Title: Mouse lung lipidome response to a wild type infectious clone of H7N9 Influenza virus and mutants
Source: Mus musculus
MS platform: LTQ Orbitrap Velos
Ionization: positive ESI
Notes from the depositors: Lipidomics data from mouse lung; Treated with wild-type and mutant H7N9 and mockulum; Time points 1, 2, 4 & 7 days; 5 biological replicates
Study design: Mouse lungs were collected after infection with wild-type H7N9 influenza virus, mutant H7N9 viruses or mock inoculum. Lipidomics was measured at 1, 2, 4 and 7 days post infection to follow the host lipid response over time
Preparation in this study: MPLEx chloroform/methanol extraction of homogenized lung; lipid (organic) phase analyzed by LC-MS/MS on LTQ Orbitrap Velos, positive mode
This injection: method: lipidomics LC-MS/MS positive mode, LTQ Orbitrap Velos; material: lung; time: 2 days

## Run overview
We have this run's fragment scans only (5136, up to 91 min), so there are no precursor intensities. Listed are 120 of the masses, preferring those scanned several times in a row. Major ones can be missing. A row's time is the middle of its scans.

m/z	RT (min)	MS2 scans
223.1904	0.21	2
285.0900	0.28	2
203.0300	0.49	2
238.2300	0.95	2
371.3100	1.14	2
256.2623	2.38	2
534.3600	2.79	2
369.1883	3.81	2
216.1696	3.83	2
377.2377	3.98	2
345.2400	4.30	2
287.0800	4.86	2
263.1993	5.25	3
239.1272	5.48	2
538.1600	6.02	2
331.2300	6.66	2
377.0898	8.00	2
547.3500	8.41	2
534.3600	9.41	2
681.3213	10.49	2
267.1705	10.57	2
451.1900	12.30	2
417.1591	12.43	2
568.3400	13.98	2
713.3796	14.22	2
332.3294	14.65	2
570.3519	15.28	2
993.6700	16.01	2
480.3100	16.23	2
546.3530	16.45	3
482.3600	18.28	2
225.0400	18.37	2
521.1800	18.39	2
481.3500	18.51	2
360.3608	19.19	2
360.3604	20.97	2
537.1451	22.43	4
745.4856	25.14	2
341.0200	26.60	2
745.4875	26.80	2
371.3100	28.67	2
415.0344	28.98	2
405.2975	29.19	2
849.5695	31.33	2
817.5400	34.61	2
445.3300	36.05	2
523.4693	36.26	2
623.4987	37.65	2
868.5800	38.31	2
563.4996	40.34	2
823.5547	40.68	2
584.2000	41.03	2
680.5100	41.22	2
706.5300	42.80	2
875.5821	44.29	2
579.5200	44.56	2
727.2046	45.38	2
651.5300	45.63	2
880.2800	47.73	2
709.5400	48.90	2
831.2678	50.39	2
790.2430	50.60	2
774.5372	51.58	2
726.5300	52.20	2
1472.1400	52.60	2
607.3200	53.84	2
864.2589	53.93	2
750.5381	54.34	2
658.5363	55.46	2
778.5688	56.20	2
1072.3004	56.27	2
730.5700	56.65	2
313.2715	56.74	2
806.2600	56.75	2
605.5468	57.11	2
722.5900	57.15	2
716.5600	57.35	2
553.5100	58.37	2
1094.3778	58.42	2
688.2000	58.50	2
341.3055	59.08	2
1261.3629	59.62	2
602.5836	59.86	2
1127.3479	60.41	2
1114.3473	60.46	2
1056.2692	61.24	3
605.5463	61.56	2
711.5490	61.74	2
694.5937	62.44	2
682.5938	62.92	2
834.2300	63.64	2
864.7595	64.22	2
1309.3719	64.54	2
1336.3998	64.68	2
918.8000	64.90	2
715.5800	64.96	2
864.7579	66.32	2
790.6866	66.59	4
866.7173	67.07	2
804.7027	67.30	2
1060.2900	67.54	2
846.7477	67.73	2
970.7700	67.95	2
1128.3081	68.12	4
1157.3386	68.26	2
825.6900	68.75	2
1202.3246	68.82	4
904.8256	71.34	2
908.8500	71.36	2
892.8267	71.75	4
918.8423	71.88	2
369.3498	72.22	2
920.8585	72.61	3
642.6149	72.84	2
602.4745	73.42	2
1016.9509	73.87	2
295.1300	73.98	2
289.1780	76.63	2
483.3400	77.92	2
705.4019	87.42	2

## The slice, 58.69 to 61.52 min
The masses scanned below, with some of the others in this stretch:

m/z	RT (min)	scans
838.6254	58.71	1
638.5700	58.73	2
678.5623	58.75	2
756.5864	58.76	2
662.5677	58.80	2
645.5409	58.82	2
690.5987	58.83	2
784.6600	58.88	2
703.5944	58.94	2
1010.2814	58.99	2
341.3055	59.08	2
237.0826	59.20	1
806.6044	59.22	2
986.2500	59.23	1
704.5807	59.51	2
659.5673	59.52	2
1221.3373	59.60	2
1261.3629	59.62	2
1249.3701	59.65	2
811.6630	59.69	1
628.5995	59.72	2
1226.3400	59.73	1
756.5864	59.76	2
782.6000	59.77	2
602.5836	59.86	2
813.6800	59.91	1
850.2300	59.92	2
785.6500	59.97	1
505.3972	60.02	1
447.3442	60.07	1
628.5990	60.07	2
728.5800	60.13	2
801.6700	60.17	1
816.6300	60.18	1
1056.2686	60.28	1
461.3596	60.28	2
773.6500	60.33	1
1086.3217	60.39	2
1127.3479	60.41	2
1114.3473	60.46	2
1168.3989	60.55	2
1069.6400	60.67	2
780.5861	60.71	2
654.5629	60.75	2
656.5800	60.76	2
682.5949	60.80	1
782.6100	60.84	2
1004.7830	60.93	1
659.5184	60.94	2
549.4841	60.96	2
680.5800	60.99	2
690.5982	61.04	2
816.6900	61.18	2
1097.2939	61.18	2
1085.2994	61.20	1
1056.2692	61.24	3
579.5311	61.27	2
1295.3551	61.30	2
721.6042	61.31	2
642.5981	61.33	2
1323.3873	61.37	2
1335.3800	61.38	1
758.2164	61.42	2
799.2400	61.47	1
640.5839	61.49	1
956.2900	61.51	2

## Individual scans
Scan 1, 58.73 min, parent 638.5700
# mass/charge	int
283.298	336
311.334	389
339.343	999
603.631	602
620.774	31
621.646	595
Ion formula C39H76NO5+; adduct and structure open. A better scan would help confirm this. Some main peaks are unassigned, so the spectrum may be mixed.

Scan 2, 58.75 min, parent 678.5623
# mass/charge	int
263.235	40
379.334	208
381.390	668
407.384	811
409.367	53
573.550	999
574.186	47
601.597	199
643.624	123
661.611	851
Ion formula C41H76NO6+; adduct and structure open. A better scan would help confirm this. Some main peaks are unassigned, so the spectrum may be mixed.

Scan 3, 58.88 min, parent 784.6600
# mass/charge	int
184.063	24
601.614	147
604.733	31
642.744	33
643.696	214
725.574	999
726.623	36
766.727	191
Ion formula C46H90NO8+; adduct and structure open. A better scan would help confirm this.

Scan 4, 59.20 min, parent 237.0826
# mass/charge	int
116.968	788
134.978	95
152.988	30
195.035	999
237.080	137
Likely inorganic or metal-containing ion. Estimated probability 0.93.

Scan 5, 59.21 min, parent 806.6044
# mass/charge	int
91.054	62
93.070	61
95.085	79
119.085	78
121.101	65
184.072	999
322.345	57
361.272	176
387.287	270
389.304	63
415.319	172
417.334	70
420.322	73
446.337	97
Tentative composition C47H85NO7P+. Estimated probability 0.69.

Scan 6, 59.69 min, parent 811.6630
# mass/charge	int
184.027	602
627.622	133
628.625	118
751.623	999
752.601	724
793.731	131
Probably SM 42:3;O2, C47H91N2O6P, as [M+H]+. A better scan would help confirm this. Estimated probability 0.75.

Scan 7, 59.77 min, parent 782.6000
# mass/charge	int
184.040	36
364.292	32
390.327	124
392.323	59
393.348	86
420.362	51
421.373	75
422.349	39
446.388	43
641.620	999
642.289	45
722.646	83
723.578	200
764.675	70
Tentative composition C45H85NO7P+. A better scan would help confirm this. Estimated probability 0.71.

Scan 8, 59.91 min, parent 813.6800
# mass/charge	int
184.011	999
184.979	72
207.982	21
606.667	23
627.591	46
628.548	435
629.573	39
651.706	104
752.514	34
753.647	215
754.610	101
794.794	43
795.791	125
Mass differences fit C3H9N to 754.610. Tentative composition C47H94N2O6P+. A better scan would help confirm this.

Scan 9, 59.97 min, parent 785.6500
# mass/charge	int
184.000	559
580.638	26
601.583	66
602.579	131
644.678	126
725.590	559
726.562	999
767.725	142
Tentative composition C45H90N2O6P+. A better scan would help confirm this.

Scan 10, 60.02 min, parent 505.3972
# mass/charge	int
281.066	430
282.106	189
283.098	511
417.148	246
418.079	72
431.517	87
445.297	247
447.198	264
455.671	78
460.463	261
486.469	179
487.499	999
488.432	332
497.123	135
Likely siloxane background ion. A better scan would help confirm this. Estimated probability 0.93.

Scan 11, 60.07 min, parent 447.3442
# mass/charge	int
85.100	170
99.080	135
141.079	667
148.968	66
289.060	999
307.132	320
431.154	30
Tentative composition C28H47O4+. A better scan would help confirm this. Some main peaks are unassigned, so the spectrum may be mixed.

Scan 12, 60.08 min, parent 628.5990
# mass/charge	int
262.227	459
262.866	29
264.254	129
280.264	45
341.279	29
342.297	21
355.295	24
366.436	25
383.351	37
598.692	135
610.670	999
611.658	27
Ion formula C42H78NO2+; adduct and structure open. A better scan would help confirm this. Some main peaks are unassigned, so the spectrum may be mixed.

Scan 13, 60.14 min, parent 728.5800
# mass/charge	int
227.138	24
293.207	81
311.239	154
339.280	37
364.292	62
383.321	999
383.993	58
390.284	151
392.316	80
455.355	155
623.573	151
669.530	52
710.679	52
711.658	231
Ion formula C45H78NO6+; adduct and structure open. A better scan would help confirm this.

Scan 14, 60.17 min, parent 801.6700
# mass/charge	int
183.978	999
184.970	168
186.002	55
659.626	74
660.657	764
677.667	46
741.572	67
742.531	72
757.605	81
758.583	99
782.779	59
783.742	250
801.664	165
Tentatively the lipid PE-Cer 44:2;O2 (C46H91N2O6P, [M+H]+). What was isolated is the M+2 isotope of that ion. Estimated probability 0.58.

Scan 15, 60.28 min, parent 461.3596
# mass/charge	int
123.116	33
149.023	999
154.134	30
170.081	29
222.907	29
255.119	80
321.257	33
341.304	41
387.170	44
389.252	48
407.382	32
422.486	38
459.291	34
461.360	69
Ion C29H49O4+, likely [M+H]+ of C29H48O4; structure open. Estimated probability 0.86. Likely class: Benzene and substituted derivatives. A better scan would help confirm this.
Structure candidates for C29H48O4 [M+H]+, most likely first:
- 1-O-decyl 2-O-undecyl benzene-1,2-dicarboxylate, CCCCCCCCCCCOC(=O)c1ccccc1C(=O)OCCCCCCCCCC, p=13%
- 2-henicosoxycarbonylbenzoic acid, CCCCCCCCCCCCCCCCCCCCCOC(=O)c1ccccc1C(=O)O, p=8%
- not listed, p=79%

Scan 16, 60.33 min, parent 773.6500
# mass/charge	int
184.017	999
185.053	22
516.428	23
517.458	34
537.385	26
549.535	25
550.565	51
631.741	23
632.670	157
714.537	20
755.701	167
Tentative composition C44H90N2O6P+. A better scan would help confirm this.

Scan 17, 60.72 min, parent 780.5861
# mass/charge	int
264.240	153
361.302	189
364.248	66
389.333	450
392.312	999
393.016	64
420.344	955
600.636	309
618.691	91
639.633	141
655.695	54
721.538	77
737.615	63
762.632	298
Tentative composition C45H83NO7P+. A better scan would help confirm this.

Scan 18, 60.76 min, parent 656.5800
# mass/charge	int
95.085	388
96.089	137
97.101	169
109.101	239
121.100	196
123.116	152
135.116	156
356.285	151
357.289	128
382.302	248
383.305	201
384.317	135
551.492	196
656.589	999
Low-mass fragments fit 135.116 C10H15+, 121.100 C9H13+, 109.101 C8H13+, 97.101 C7H13+, 95.085 C7H11+. No formula scored well. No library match.

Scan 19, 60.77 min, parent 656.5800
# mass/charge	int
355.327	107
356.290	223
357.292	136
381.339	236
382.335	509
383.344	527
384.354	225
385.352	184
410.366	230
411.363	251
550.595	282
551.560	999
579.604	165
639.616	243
Tentative composition C39H78NO6+. A better scan would help confirm this.

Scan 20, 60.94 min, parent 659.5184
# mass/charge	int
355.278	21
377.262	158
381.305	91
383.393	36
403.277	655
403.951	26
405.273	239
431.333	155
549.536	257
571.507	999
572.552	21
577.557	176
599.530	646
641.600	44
Ion formula C39H72NaO6+; adduct and structure open. A better scan would help confirm this.

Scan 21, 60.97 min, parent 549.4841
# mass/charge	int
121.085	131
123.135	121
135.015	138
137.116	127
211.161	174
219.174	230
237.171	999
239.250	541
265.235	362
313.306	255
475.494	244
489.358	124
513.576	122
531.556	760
Ion formula C35H65O4+; adduct and structure open. A better scan would help confirm this.

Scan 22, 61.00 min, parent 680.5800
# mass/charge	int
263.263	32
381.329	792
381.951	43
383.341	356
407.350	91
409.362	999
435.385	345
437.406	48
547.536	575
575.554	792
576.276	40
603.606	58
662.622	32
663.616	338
Ion formula C41H78NO6+; adduct and structure open. A better scan would help confirm this. Some main peaks are unassigned, so the spectrum may be mixed.

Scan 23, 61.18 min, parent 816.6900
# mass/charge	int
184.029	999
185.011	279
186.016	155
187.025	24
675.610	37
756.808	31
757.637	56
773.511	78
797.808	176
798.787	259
Tentative composition C46H95N3O6P+. Another ion of the same compound would help confirm this.

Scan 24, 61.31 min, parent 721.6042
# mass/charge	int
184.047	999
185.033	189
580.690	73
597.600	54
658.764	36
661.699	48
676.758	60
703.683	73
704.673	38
Tentative composition C43H81N2O6+. Another ion of the same compound would help confirm this. Estimated probability 0.67.

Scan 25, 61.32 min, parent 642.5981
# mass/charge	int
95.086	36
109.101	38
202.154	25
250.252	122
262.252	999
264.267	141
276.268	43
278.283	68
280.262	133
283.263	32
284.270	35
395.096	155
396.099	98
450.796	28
Tentative composition C39H80NO5+. A better scan would help confirm this. Estimated probability 0.82.

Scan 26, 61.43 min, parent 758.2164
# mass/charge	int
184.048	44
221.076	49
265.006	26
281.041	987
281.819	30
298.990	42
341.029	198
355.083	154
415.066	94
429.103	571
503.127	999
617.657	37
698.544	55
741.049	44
Likely siloxane background ion. Estimated probability 0.95.

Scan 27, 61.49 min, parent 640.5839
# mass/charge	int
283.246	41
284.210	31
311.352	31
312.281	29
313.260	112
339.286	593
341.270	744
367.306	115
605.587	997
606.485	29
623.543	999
Ion formula C39H78NO5+; adduct and structure open. A better scan would help confirm this.

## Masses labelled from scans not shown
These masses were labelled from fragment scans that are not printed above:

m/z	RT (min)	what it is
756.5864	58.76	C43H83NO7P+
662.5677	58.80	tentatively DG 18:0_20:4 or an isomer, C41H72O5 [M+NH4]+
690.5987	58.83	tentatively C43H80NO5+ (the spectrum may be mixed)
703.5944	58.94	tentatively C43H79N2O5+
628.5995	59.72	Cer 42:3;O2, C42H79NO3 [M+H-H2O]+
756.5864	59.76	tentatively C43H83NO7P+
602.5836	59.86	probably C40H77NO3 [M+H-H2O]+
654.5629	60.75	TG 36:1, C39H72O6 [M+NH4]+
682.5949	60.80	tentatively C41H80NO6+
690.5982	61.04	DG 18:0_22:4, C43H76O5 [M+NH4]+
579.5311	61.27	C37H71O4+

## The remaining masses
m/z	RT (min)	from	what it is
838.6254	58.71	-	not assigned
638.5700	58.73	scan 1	probably C39H76NO5+ (the spectrum may be mixed)
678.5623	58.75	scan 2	probably C41H76NO6+ (the spectrum may be mixed)
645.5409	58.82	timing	probably [M+H]+ of the molecule that gives 662.5677 (tentatively DG 18:0_20:4 or an isomer)
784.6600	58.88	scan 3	probably C46H90NO8+
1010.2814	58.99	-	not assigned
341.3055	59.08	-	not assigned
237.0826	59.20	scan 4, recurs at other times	probably an inorganic or metal-containing ion (perhaps background, or a peak's tail)
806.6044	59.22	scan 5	tentatively C47H85NO7P+
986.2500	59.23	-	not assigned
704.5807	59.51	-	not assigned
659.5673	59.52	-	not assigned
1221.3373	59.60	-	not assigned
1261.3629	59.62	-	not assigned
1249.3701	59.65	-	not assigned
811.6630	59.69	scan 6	likely SM 42:3;O2, C47H91N2O6P [M+H]+
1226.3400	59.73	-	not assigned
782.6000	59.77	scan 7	tentatively C45H85NO7P+
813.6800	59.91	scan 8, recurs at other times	tentatively C47H94N2O6P+ (perhaps background, or a peak's tail)
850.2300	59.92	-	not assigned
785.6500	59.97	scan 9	tentatively C45H90N2O6P+
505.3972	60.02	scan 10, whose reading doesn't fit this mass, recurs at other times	not assigned (perhaps background, or a peak's tail)
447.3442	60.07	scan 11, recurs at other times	tentatively C28H47O4+ (the spectrum may be mixed) (perhaps background, or a peak's tail)
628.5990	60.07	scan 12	probably C42H78NO2+ (the spectrum may be mixed)
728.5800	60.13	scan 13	probably C45H78NO6+
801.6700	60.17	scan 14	perhaps an isotope peak of C46H92N2O6P+
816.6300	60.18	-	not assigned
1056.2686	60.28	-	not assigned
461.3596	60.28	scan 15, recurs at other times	probably C29H48O4 [M+H]+ (perhaps background, or a peak's tail)
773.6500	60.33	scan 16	tentatively C44H90N2O6P+
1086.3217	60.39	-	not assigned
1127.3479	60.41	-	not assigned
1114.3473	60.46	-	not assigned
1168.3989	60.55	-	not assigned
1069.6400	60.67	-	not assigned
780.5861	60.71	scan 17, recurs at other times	tentatively C45H83NO7P+ (perhaps background, or a peak's tail)
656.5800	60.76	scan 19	tentatively C39H78NO6+
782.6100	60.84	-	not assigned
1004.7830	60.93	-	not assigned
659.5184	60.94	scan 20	probably C39H72NaO6+
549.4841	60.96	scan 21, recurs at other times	probably C35H65O4+ (perhaps background, or a peak's tail)
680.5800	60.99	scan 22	probably C41H78NO6+ (the spectrum may be mixed)
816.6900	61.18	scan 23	tentatively C46H95N3O6P+
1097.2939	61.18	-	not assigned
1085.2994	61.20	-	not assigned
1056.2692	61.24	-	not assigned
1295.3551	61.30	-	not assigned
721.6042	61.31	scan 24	tentatively C43H81N2O6+
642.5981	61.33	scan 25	tentatively C39H80NO5+
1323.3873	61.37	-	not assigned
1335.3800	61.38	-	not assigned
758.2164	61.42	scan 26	probably a siloxane background ion
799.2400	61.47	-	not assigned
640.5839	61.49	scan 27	probably C39H78NO5+
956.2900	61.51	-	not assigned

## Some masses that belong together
- At 58.80 min, 2 masses probably come from one molecule, tentatively DG 18:0_20:4 or an isomer (C41H72O5): 662.5677 [M+NH4]+ and 645.5409 [M+H]+.